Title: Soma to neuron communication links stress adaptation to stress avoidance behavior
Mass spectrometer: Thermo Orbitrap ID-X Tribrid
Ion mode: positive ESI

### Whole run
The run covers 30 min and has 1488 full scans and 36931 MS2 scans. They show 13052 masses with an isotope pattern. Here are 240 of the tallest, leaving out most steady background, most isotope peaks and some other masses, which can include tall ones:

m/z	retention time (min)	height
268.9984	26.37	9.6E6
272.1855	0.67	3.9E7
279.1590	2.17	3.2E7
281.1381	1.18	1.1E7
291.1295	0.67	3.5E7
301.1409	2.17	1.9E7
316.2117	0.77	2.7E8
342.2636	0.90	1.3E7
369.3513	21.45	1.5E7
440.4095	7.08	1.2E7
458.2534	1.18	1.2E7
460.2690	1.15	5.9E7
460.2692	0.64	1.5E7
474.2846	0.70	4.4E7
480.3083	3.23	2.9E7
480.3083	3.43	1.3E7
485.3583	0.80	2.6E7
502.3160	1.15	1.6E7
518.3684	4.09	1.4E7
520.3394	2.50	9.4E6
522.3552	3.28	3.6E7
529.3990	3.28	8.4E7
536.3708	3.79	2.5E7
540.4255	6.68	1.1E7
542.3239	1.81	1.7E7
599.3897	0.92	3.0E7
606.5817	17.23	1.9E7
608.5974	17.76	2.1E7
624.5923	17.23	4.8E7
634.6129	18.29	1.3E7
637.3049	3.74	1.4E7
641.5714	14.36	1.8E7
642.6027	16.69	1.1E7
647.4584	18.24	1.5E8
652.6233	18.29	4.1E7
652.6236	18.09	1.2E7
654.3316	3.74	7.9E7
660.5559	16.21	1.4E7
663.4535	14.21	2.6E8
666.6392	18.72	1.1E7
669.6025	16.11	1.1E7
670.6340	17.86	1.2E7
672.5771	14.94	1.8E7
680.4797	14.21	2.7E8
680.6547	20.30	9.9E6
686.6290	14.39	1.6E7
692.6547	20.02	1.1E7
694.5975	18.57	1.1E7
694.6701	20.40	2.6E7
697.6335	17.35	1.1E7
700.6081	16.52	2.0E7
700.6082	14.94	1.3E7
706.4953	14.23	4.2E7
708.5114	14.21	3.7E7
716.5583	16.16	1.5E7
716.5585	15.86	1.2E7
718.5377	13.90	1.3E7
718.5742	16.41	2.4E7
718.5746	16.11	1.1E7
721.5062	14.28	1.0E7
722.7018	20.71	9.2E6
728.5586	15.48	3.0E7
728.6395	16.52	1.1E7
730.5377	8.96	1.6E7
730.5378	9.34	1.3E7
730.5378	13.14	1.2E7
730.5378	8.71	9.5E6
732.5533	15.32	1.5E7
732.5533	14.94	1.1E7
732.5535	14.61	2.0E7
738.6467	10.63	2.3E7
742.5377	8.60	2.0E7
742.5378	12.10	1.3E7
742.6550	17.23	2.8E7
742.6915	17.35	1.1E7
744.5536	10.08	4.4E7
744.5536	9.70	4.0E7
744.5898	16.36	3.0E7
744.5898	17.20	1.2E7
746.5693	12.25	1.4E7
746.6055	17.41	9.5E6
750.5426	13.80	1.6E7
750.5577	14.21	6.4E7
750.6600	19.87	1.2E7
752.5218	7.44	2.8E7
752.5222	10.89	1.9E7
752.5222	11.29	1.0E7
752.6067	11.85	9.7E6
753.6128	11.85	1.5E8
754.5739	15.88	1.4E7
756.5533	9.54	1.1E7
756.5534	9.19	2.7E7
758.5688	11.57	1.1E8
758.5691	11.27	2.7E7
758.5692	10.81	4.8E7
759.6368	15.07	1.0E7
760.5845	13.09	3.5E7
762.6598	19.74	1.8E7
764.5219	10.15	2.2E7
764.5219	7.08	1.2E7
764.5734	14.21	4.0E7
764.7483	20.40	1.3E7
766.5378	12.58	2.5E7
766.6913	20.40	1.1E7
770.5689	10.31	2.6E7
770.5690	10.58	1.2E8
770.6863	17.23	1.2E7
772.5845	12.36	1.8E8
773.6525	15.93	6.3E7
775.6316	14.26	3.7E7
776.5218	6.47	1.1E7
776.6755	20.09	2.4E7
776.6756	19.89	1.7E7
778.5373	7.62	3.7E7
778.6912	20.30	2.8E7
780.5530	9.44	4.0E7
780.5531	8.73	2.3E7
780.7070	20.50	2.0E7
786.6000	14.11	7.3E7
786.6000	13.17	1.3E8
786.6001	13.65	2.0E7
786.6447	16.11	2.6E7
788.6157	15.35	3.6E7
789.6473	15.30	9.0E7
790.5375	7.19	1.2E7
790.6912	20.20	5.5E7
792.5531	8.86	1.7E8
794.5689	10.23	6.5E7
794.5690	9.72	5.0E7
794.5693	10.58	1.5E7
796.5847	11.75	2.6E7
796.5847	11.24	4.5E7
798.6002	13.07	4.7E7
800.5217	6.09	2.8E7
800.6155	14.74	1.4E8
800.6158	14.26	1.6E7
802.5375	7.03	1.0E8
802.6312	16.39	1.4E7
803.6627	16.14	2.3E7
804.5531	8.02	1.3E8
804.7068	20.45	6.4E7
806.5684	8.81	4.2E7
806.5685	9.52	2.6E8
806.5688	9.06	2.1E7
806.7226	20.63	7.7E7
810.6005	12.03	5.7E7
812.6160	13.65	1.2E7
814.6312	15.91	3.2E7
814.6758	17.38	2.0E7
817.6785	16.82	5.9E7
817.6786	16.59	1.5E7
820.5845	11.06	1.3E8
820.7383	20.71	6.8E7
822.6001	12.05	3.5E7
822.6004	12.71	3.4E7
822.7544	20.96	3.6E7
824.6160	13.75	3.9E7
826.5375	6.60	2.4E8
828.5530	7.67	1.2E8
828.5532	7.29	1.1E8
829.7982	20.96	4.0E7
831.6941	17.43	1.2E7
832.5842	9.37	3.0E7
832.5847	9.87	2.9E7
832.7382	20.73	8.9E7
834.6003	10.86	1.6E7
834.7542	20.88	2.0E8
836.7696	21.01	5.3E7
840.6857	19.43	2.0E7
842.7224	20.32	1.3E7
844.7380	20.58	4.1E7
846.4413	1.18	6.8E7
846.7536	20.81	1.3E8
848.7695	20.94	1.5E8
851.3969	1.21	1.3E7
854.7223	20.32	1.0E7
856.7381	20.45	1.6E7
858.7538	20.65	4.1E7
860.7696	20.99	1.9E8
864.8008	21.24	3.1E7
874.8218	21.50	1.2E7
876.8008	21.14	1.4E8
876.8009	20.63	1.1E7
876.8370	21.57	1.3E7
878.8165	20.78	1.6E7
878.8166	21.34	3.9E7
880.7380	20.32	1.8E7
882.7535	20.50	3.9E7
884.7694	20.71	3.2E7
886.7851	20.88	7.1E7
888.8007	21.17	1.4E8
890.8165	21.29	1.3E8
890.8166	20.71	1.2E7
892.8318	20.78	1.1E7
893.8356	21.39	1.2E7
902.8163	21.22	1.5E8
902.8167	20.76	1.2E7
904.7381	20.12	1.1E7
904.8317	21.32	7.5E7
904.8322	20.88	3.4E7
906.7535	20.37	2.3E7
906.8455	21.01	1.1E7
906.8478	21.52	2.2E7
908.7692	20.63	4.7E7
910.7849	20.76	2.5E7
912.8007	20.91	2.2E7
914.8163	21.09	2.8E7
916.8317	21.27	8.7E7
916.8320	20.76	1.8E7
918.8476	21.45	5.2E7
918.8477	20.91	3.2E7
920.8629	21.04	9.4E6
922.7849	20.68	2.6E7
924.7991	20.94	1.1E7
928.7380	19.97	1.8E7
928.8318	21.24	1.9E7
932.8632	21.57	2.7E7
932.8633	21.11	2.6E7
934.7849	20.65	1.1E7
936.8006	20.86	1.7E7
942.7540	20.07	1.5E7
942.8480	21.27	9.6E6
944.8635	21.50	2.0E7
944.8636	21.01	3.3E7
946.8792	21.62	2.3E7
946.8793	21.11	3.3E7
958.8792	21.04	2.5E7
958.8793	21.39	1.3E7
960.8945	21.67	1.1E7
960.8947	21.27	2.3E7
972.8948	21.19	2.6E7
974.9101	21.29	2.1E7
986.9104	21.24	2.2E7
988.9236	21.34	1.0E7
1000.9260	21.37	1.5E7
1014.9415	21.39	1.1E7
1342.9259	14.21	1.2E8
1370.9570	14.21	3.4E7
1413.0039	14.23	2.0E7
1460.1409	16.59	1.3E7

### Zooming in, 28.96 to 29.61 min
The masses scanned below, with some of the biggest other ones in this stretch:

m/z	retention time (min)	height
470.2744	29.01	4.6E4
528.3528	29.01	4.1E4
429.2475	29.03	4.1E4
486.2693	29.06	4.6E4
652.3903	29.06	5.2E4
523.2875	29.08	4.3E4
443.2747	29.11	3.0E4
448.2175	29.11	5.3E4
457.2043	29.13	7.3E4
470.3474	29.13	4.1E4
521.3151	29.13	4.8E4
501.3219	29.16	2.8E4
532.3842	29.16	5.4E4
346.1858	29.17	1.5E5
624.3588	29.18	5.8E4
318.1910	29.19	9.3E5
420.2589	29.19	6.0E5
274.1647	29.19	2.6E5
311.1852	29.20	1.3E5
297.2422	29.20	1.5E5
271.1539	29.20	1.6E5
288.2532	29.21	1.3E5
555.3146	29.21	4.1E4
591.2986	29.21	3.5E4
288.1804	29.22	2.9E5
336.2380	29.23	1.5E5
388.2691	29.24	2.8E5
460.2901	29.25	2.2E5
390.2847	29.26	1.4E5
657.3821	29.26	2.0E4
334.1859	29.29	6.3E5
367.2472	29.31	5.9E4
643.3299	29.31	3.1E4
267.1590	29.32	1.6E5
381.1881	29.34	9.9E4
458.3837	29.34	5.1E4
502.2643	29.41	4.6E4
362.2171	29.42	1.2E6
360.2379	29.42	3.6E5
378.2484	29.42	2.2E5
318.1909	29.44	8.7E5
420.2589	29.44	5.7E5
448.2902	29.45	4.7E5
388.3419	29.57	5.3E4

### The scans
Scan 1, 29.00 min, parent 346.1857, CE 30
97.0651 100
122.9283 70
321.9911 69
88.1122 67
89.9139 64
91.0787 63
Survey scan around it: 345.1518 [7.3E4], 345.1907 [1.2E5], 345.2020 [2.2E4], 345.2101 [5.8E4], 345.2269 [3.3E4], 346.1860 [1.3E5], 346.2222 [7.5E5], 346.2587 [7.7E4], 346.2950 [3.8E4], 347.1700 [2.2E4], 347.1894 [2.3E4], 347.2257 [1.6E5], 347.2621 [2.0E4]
Ion formula probably C16H28NO7+. This scan alone may not settle the call. Some main peaks are unassigned, so the spectrum may be mixed. The spectrum may be mixed.

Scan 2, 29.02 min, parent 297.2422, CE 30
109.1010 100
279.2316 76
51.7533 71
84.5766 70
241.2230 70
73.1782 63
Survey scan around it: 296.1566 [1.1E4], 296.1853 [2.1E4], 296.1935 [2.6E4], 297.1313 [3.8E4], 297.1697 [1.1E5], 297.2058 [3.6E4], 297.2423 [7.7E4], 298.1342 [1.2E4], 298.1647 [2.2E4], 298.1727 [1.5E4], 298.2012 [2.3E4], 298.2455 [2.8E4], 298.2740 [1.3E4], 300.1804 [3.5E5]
C18H33O3+; most likely C18H32O3 as [M+H]+. No structure assigned. Some main peaks are unassigned, so the spectrum may be mixed. The spectrum may be mixed.

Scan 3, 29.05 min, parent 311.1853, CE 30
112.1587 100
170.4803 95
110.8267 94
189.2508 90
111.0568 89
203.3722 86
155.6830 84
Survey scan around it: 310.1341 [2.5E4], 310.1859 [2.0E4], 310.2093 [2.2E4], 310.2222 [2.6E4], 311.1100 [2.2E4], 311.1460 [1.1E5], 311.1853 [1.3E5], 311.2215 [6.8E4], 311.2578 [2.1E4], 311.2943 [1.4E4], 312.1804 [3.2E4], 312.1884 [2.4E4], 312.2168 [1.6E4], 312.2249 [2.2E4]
Ion formula probably C17H27O5+. This ion alone may not settle the call. Some main peaks are unassigned, so the spectrum may be mixed. The spectrum may be mixed.

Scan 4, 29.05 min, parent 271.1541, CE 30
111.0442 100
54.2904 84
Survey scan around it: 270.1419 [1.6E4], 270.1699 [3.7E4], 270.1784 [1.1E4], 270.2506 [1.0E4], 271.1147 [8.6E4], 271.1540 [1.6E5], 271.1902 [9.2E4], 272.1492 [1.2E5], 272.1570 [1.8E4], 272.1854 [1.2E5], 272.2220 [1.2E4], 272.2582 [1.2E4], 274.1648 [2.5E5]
Composition C14H23O5+; not identified further. This ion alone may not settle the call. The spectrum may be mixed.
Assigned peaks:
111.0442 C6H7O2+ (loss of C8H16O3)

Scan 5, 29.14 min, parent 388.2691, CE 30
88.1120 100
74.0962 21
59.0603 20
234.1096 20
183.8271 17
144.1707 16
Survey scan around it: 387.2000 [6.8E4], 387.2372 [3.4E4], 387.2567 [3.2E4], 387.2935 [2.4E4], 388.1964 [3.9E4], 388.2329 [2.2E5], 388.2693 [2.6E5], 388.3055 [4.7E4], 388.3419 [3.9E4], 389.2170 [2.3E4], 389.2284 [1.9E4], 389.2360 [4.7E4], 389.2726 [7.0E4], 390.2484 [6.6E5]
Ion formula probably C20H38NO6+. This scan alone may not settle the call. The spectrum may be mixed.
Assigned peaks:
88.1120 C5H14N+
74.0962 C4H12N+

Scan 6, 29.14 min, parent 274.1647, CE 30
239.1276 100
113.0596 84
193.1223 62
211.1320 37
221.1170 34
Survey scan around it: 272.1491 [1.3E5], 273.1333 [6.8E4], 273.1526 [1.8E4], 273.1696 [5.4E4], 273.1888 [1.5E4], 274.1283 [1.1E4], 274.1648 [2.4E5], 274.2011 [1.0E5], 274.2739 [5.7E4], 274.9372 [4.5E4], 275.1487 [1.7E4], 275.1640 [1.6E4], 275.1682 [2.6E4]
Ion formula probably C13H24NO5+.
Assigned peaks:
239.1276 C13H19O4+ (loss of H2O + NH3)
221.1170 C13H17O3+ (loss of 2 H2O + NH3)
211.1320 C12H19O3+ (loss of CH5NO2)
193.1223 C12H17O2+
113.0596 C6H9O2+ (loss of C7H15NO3)

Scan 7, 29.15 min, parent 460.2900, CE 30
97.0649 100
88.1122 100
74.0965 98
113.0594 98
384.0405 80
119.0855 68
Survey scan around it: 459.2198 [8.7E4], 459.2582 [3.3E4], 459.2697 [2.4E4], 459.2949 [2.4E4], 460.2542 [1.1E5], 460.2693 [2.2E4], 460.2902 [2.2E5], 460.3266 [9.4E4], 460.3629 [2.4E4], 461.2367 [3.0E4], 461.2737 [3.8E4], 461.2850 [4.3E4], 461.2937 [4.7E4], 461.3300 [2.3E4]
Ion formula probably C23H42NO8+. This scan alone may not settle the call. The spectrum may be mixed.
Assigned peaks:
119.0855 C9H11+
113.0594 C6H9O2+
97.0649 C6H9O+
88.1122 C5H14N+
74.0965 C4H12N+

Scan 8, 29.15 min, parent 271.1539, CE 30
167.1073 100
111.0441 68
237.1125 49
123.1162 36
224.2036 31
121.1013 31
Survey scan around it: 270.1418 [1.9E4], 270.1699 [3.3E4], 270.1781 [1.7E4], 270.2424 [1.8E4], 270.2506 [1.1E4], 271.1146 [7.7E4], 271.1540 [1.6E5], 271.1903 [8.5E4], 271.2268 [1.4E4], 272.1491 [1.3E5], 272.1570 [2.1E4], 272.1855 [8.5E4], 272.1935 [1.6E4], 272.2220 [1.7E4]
Composition C14H23O5+; not identified further. This ion alone may not settle the call.
Assigned peaks:
237.1125 C13H17O4+
167.1073 C10H15O2+ (loss of C4H8O3)
123.1162 C9H15+ (loss of C5H8O5)
121.1013 C9H13+ (loss of C5H10O5)
111.0441 C6H7O2+ (loss of C8H16O3)

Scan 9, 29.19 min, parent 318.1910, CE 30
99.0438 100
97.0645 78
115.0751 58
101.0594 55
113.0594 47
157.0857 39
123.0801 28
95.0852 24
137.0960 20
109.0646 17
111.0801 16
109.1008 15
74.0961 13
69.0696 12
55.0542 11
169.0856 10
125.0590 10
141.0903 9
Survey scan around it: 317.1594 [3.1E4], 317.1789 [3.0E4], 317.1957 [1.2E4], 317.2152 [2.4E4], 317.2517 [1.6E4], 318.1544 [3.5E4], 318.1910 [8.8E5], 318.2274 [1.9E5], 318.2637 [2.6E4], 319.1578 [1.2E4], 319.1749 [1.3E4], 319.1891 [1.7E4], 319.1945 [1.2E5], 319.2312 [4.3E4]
C15H28NO6+; most likely C15H24O6 as [M+NH4]+. No structure assigned.
Assigned peaks:
169.0856 C9H13O3+ (loss of C6H15NO3)
157.0857 C8H13O3+ (loss of C7H15NO3)
141.0903 C8H13O2+ (loss of C7H15NO4)
137.0960 C9H13O+ (loss of C6H15NO5)
125.0590 C7H9O2+ (loss of C8H19NO4)
123.0801 C8H11O+ (loss of C7H17NO5)
115.0751 C6H11O2+
113.0594 C6H9O2+
111.0801 C7H11O+
109.1008 C8H13+
109.0646 C7H9O+
101.0594 C5H9O2+
99.0438 C5H7O2+
97.0645 C6H9O+
95.0852 C7H11+
69.0696 C5H9+
55.0542 C4H7+

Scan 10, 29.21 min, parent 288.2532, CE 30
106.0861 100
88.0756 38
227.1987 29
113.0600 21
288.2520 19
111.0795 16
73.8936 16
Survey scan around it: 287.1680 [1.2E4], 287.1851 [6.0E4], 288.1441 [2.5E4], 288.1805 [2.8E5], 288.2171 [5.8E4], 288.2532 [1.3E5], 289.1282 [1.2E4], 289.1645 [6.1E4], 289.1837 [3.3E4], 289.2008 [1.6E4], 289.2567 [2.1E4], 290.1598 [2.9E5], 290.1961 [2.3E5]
Lauryl diethanolamide, CCCCCCCCCCCC(=O)N(CCO)CCO or a close isomer (C16H33NO3, [M+H]+). Class: Fatty Acyls.
Assigned peaks:
288.2520 C16H34NO3+ (precursor)
113.0600 C6H9O2+
111.0795 C7H11O+
106.0861 C4H12NO2+ (loss of C12H22O)
88.0756 C4H10NO+
Possible structures for C16H33NO3 [M+H]+ (probability):
Lauryl diethanolamide, CCCCCCCCCCCC(=O)N(CCO)CCO, p=0.15
other, p=0.85

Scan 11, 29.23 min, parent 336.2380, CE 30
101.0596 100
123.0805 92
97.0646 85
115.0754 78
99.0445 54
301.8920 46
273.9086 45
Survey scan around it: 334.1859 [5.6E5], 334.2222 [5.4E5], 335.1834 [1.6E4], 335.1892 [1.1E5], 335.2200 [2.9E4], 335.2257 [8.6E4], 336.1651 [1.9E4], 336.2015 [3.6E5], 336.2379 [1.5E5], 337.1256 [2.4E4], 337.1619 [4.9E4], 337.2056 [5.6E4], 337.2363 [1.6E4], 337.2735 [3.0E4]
Composition C16H34NO6+; not identified further.
Assigned peaks:
123.0805 C8H11O+
115.0754 C6H11O2+
101.0596 C5H9O2+
99.0445 C5H7O2+
97.0646 C6H9O+

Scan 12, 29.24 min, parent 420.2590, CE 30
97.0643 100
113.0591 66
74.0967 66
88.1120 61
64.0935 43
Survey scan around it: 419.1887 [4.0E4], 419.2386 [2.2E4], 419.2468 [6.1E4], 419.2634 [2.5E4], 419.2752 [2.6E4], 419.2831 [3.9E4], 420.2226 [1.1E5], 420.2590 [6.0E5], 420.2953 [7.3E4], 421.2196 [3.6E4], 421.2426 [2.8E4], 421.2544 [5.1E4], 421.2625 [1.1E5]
Composition C20H38NO8+; not identified further.
Assigned peaks:
113.0591 C6H9O2+
97.0643 C6H9O+

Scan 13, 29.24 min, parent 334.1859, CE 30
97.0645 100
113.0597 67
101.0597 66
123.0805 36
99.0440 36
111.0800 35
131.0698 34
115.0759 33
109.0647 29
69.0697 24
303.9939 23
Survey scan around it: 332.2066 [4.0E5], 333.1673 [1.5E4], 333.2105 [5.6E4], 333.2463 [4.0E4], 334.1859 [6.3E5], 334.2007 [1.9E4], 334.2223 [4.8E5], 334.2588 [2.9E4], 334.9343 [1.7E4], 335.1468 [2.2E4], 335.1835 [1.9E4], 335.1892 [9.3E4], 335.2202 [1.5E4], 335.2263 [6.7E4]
Composition C15H28NO7+; not identified further.
Assigned peaks:
131.0698 C6H11O3+
123.0805 C8H11O+
115.0759 C6H11O2+
113.0597 C6H9O2+
111.0800 C7H11O+
109.0647 C7H9O+
101.0597 C5H9O2+
99.0440 C5H7O2+
97.0645 C6H9O+
69.0697 C5H9+

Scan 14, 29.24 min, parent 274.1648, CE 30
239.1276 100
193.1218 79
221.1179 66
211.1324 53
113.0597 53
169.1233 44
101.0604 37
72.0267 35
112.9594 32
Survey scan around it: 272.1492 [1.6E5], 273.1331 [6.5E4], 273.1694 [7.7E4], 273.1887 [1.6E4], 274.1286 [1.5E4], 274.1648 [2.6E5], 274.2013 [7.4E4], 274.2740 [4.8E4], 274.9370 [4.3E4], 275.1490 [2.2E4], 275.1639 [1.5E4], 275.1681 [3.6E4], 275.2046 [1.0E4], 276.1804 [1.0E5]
C13H24NO5+; most likely C13H20O5 as [M+NH4]+. No structure assigned.
Assigned peaks:
239.1276 C13H19O4+ (loss of H2O + NH3)
211.1324 C12H19O3+ (loss of CH5NO2)
193.1218 C12H17O2+
113.0597 C6H9O2+ (loss of C7H15NO3)
101.0604 C5H9O2+ (loss of C8H15NO3)

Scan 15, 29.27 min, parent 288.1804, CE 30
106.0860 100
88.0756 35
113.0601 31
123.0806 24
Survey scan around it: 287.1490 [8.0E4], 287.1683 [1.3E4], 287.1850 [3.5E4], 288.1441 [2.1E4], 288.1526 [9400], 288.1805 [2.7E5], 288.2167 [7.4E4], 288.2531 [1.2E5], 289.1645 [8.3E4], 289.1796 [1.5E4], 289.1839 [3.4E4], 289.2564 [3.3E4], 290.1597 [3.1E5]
Composition C14H26NO5+; not identified further.
Assigned peaks:
123.0806 C8H11O+ (loss of C6H15NO4)
113.0601 C6H9O2+ (loss of C8H17NO3)
106.0860 C4H12NO2+ (loss of C10H14O3)
88.0756 C4H10NO+

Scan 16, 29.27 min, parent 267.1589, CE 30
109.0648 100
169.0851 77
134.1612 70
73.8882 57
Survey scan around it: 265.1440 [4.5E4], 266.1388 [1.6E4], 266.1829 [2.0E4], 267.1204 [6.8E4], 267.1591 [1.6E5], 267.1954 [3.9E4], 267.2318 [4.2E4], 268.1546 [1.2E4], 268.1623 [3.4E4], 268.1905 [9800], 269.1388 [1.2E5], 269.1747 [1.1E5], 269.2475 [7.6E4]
Composition C15H23O4+; not identified further.
Assigned peaks:
169.0851 C9H13O3+ (loss of C6H10O)
109.0648 C7H9O+ (loss of C8H14O3)

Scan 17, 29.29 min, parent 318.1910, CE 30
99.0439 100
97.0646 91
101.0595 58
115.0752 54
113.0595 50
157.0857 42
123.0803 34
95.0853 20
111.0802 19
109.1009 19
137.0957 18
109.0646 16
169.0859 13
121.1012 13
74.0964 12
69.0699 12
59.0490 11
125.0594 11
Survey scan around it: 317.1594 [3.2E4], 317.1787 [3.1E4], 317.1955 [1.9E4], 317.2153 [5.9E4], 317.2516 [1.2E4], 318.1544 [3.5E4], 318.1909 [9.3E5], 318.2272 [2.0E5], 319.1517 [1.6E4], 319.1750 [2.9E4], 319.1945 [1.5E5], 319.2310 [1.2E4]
Composition C15H28NO6+; not identified further.
Assigned peaks:
169.0859 C9H13O3+ (loss of C6H15NO3)
157.0857 C8H13O3+ (loss of C7H15NO3)
137.0957 C9H13O+ (loss of C6H15NO5)
125.0594 C7H9O2+ (loss of C8H19NO4)
123.0803 C8H11O+ (loss of C7H17NO5)
121.1012 C9H13+ (loss of C6H15NO6)
115.0752 C6H11O2+
113.0595 C6H9O2+
111.0802 C7H11O+
109.1009 C8H13+
109.0646 C7H9O+
101.0595 C5H9O2+
99.0439 C5H7O2+
97.0646 C6H9O+
95.0853 C7H11+
69.0699 C5H9+
59.0490 C3H7O+

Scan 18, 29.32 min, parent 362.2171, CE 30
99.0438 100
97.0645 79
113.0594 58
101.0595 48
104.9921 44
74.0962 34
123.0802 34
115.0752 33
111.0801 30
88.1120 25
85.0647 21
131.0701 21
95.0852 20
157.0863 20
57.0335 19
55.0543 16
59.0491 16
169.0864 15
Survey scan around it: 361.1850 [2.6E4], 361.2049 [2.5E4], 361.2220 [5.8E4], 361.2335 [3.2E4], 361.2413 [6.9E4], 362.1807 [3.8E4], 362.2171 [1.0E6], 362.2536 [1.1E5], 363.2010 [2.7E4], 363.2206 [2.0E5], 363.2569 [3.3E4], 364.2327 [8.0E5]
Composition C17H32NO7+; not identified further.
Assigned peaks:
169.0864 C9H13O3+ (loss of C8H19NO4)
157.0863 C8H13O3+
131.0701 C6H11O3+
123.0802 C8H11O+
115.0752 C6H11O2+
113.0594 C6H9O2+
111.0801 C7H11O+
101.0595 C5H9O2+
99.0438 C5H7O2+
97.0645 C6H9O+
95.0852 C7H11+
85.0647 C5H9O+
59.0491 C3H7O+
57.0335 C3H5O+
55.0543 C4H7+

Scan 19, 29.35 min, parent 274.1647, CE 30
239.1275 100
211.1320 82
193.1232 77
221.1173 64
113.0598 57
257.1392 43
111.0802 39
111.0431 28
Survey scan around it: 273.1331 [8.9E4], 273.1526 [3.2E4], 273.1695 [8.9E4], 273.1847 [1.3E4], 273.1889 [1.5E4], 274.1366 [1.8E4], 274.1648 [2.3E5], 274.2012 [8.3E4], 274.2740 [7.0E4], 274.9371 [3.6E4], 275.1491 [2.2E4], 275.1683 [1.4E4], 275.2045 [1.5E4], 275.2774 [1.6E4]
C13H24NO5+; most likely C13H20O5 as [M+NH4]+. No structure assigned.
Assigned peaks:
239.1275 C13H19O4+ (loss of H2O + NH3)
221.1173 C13H17O3+ (loss of 2 H2O + NH3)
211.1320 C12H19O3+ (loss of CH5NO2)
113.0598 C6H9O2+ (loss of C7H15NO3)
111.0802 C7H11O+ (loss of C6H13NO4)
111.0431 C6H7O2+ (loss of C7H17NO3)
Possible structures for C13H20O5 [M+NH4]+ (probability):
CC1CC(C)(C2OC(=O)C(C)C(O)C2C)OC1=O, p=0.20
CC(=O)C1(C)CC2(O)CC(C)(C(C)=O)OC2(C)O1, p=0.08
other, p=0.72

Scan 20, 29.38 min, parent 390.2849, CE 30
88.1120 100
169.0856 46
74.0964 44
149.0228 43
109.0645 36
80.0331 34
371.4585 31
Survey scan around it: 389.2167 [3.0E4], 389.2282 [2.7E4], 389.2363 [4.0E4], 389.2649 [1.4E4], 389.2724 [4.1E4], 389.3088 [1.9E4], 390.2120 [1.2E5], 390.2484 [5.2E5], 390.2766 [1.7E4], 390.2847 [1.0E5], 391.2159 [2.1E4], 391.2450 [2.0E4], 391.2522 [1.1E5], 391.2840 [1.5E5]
Composition C20H40NO6+; not identified further. This ion alone may not settle the call.
Assigned peaks:
169.0856 C9H13O3+
149.0228 C8H5O3+
109.0645 C7H9O+
88.1120 C5H14N+
74.0964 C4H12N+

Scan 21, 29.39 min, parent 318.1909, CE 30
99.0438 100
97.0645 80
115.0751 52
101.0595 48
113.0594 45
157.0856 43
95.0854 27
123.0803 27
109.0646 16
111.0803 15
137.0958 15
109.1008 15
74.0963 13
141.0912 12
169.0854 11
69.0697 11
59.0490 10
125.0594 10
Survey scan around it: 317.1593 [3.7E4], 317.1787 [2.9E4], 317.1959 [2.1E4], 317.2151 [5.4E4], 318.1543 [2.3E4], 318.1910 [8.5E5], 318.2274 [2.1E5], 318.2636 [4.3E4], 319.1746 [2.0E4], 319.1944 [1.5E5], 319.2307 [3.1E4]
C15H28NO6+; most likely C15H24O6 as [M+NH4]+. No structure assigned.
Assigned peaks:
169.0854 C9H13O3+ (loss of C6H15NO3)
157.0856 C8H13O3+ (loss of C7H15NO3)
141.0912 C8H13O2+ (loss of C7H15NO4)
137.0958 C9H13O+ (loss of C6H15NO5)
125.0594 C7H9O2+ (loss of C8H19NO4)
123.0803 C8H11O+ (loss of C7H17NO5)
115.0751 C6H11O2+
113.0594 C6H9O2+
111.0803 C7H11O+
109.1008 C8H13+
109.0646 C7H9O+
101.0595 C5H9O2+
99.0438 C5H7O2+
97.0645 C6H9O+
95.0854 C7H11+
69.0697 C5H9+
59.0490 C3H7O+

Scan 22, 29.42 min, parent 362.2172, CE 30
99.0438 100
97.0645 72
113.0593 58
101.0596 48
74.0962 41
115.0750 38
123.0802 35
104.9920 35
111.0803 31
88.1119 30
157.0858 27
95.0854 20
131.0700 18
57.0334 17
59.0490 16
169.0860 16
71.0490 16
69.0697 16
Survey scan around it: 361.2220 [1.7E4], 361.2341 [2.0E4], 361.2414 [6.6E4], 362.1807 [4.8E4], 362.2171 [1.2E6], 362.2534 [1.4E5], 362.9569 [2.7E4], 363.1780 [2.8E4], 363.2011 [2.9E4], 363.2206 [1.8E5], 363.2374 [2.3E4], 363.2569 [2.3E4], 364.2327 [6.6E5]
Composition C17H32NO7+; not identified further.
Assigned peaks:
169.0860 C9H13O3+ (loss of C8H19NO4)
157.0858 C8H13O3+
131.0700 C6H11O3+
123.0802 C8H11O+
115.0750 C6H11O2+
113.0593 C6H9O2+
111.0803 C7H11O+
101.0596 C5H9O2+
99.0438 C5H7O2+
97.0645 C6H9O+
95.0854 C7H11+
71.0490 C4H7O+
69.0697 C5H9+
59.0490 C3H7O+
57.0334 C3H5O+

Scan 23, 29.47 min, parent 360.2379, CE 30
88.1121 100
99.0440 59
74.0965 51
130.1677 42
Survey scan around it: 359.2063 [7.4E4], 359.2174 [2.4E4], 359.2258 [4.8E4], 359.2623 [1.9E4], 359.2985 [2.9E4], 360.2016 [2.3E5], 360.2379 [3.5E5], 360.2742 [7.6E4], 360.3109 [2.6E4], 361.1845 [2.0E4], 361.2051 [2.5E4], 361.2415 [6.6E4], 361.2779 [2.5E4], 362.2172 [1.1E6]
Composition C18H34NO6+; not identified further.
Assigned peaks:
99.0440 C5H7O2+
88.1121 C5H14N+
74.0965 C4H12N+

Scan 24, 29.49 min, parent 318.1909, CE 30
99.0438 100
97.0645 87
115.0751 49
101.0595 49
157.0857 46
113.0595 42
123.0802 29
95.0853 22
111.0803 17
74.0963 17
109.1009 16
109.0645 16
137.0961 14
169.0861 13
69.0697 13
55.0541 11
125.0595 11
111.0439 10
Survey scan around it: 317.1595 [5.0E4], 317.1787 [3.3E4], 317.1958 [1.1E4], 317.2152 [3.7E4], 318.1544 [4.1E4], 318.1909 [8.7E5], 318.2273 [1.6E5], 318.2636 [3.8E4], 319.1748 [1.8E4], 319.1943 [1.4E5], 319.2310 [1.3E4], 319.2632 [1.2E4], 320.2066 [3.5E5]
Composition C15H28NO6+; not identified further.
Assigned peaks:
169.0861 C9H13O3+ (loss of C6H15NO3)
157.0857 C8H13O3+ (loss of C7H15NO3)
137.0961 C9H13O+ (loss of C6H15NO5)
125.0595 C7H9O2+ (loss of C8H19NO4)
123.0802 C8H11O+ (loss of C7H17NO5)
115.0751 C6H11O2+
113.0595 C6H9O2+
111.0803 C7H11O+
111.0439 C6H7O2+
109.1009 C8H13+
109.0645 C7H9O+
101.0595 C5H9O2+
99.0438 C5H7O2+
97.0645 C6H9O+
95.0853 C7H11+
69.0697 C5H9+
55.0541 C4H7+

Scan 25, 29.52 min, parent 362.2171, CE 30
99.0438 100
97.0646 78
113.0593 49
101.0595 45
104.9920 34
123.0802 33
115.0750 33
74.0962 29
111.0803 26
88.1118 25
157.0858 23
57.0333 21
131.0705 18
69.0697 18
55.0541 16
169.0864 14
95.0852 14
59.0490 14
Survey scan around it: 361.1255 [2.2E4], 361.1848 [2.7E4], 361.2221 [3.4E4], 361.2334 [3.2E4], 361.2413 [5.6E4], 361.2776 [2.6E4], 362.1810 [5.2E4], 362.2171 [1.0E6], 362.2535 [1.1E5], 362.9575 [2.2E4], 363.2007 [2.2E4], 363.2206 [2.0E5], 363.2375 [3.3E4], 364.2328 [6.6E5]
Composition C17H32NO7+; not identified further.
Assigned peaks:
169.0864 C9H13O3+ (loss of C8H19NO4)
157.0858 C8H13O3+
131.0705 C6H11O3+
123.0802 C8H11O+
115.0750 C6H11O2+
113.0593 C6H9O2+
111.0803 C7H11O+
101.0595 C5H9O2+
99.0438 C5H7O2+
97.0646 C6H9O+
95.0852 C7H11+
69.0697 C5H9+
59.0490 C3H7O+
57.0333 C3H5O+
55.0541 C4H7+

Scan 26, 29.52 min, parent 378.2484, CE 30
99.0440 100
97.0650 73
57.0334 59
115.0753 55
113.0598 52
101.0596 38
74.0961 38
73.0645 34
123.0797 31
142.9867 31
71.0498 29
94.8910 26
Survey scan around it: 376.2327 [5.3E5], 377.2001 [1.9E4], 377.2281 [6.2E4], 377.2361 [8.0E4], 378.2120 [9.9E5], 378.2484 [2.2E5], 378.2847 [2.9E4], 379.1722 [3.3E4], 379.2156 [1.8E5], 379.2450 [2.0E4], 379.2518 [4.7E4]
Composition C18H36NO7+; not identified further.
Assigned peaks:
123.0797 C8H11O+
115.0753 C6H11O2+
113.0598 C6H9O2+
101.0596 C5H9O2+
99.0440 C5H7O2+
97.0650 C6H9O+
73.0645 C4H9O+
71.0498 C4H7O+
57.0334 C3H5O+

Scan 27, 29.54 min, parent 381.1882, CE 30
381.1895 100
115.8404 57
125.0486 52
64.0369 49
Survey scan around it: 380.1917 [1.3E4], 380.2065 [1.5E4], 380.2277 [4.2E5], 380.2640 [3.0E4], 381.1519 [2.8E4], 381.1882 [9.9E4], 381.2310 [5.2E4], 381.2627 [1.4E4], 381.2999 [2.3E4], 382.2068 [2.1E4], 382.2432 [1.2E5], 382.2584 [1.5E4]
Ion formula probably C18H30NaO7+. This ion alone may not settle the call. Some main peaks are unassigned, so the spectrum may be mixed. The spectrum may be mixed.

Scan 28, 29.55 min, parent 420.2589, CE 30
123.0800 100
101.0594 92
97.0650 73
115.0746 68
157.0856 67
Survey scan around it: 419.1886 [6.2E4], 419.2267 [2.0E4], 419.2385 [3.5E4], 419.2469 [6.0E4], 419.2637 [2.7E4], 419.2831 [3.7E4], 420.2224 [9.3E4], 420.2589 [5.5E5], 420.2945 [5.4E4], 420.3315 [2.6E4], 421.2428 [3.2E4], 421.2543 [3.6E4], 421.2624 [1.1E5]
Ion formula probably C20H38NO8+.
Assigned peaks:
157.0856 C8H13O3+
123.0800 C8H11O+
115.0746 C6H11O2+
101.0594 C5H9O2+
97.0650 C6H9O+

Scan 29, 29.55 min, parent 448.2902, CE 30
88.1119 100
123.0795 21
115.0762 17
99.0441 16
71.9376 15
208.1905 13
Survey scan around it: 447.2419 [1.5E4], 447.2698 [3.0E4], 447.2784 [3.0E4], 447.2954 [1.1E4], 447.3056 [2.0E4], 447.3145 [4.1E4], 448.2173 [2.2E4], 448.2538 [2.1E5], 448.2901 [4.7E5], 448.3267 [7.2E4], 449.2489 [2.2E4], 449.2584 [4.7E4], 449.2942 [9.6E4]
Fragments with one fitting formula: 99.0441 C5H7O2+, 88.1119 C5H14N+. Formula candidates: C22H42NO8+ 0.28.

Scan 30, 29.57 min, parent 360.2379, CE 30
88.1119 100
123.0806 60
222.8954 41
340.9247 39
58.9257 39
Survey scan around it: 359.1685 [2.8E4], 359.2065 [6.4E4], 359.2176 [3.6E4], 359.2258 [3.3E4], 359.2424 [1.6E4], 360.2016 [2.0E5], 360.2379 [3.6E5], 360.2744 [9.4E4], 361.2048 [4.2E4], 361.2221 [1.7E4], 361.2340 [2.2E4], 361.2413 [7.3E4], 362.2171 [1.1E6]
Composition C18H34NO6+; not identified further.
Assigned peaks:
123.0806 C8H11O+
88.1119 C5H14N+

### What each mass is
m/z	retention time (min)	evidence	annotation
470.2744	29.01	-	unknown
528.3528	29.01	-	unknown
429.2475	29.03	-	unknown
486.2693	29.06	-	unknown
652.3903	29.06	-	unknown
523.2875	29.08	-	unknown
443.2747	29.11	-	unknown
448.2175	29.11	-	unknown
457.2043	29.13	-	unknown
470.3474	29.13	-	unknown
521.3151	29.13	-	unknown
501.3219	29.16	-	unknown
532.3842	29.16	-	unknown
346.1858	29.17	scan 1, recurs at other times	tentatively C16H28NO7+ (the spectrum may be mixed) (perhaps background, or a peak's tail)
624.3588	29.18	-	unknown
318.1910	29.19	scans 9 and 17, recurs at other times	probably C15H24O6 [M+NH4]+ (perhaps background, or a peak's tail)
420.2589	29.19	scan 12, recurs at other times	C20H38NO8+ (perhaps background, or a peak's tail)
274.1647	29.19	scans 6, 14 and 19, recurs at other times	probably C13H20O5 [M+NH4]+ (perhaps background, or a peak's tail)
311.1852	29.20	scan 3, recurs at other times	tentatively C17H27O5+ (the spectrum may be mixed) (perhaps background, or a peak's tail)
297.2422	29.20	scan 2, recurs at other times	probably C18H32O3 [M+H]+ (the spectrum may be mixed) (perhaps background, or a peak's tail)
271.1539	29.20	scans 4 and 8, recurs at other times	probably C14H23O5+ (the spectrum may be mixed) (perhaps background, or a peak's tail)
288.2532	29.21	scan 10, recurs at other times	Lauryl diethanolamide or an isomer, C16H33NO3 [M+H]+, usually a lab contaminant (perhaps background, or a peak's tail)
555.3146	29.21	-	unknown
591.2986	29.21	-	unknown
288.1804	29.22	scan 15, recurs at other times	C14H26NO5+ (perhaps background, or a peak's tail)
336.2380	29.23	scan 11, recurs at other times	C16H34NO6+ (perhaps background, or a peak's tail)
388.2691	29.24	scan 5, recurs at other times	tentatively C20H38NO6+ (the spectrum may be mixed) (perhaps background, or a peak's tail)
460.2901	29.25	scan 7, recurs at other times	tentatively C23H42NO8+ (the spectrum may be mixed) (perhaps background, or a peak's tail)
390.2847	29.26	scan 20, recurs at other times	probably C20H40NO6+ (perhaps background, or a peak's tail)
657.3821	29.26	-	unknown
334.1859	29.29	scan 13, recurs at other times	C15H28NO7+ (perhaps background, or a peak's tail)
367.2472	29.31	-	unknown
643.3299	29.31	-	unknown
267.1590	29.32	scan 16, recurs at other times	C15H23O4+ (perhaps background, or a peak's tail)
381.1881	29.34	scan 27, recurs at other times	tentatively C18H30NaO7+ (the spectrum may be mixed) (perhaps background, or a peak's tail)
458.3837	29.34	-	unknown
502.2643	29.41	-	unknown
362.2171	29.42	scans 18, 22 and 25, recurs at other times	C17H32NO7+ (perhaps background, or a peak's tail)
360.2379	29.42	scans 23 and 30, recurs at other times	C18H34NO6+ (perhaps background, or a peak's tail)
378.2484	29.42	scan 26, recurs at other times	C18H36NO7+ (perhaps background, or a peak's tail)
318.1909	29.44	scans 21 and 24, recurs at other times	probably C15H24O6 [M+NH4]+ (perhaps background, or a peak's tail)
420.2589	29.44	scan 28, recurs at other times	tentatively C20H38NO8+ (perhaps background, or a peak's tail)
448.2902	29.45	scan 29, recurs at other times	unknown (perhaps background, or a peak's tail)
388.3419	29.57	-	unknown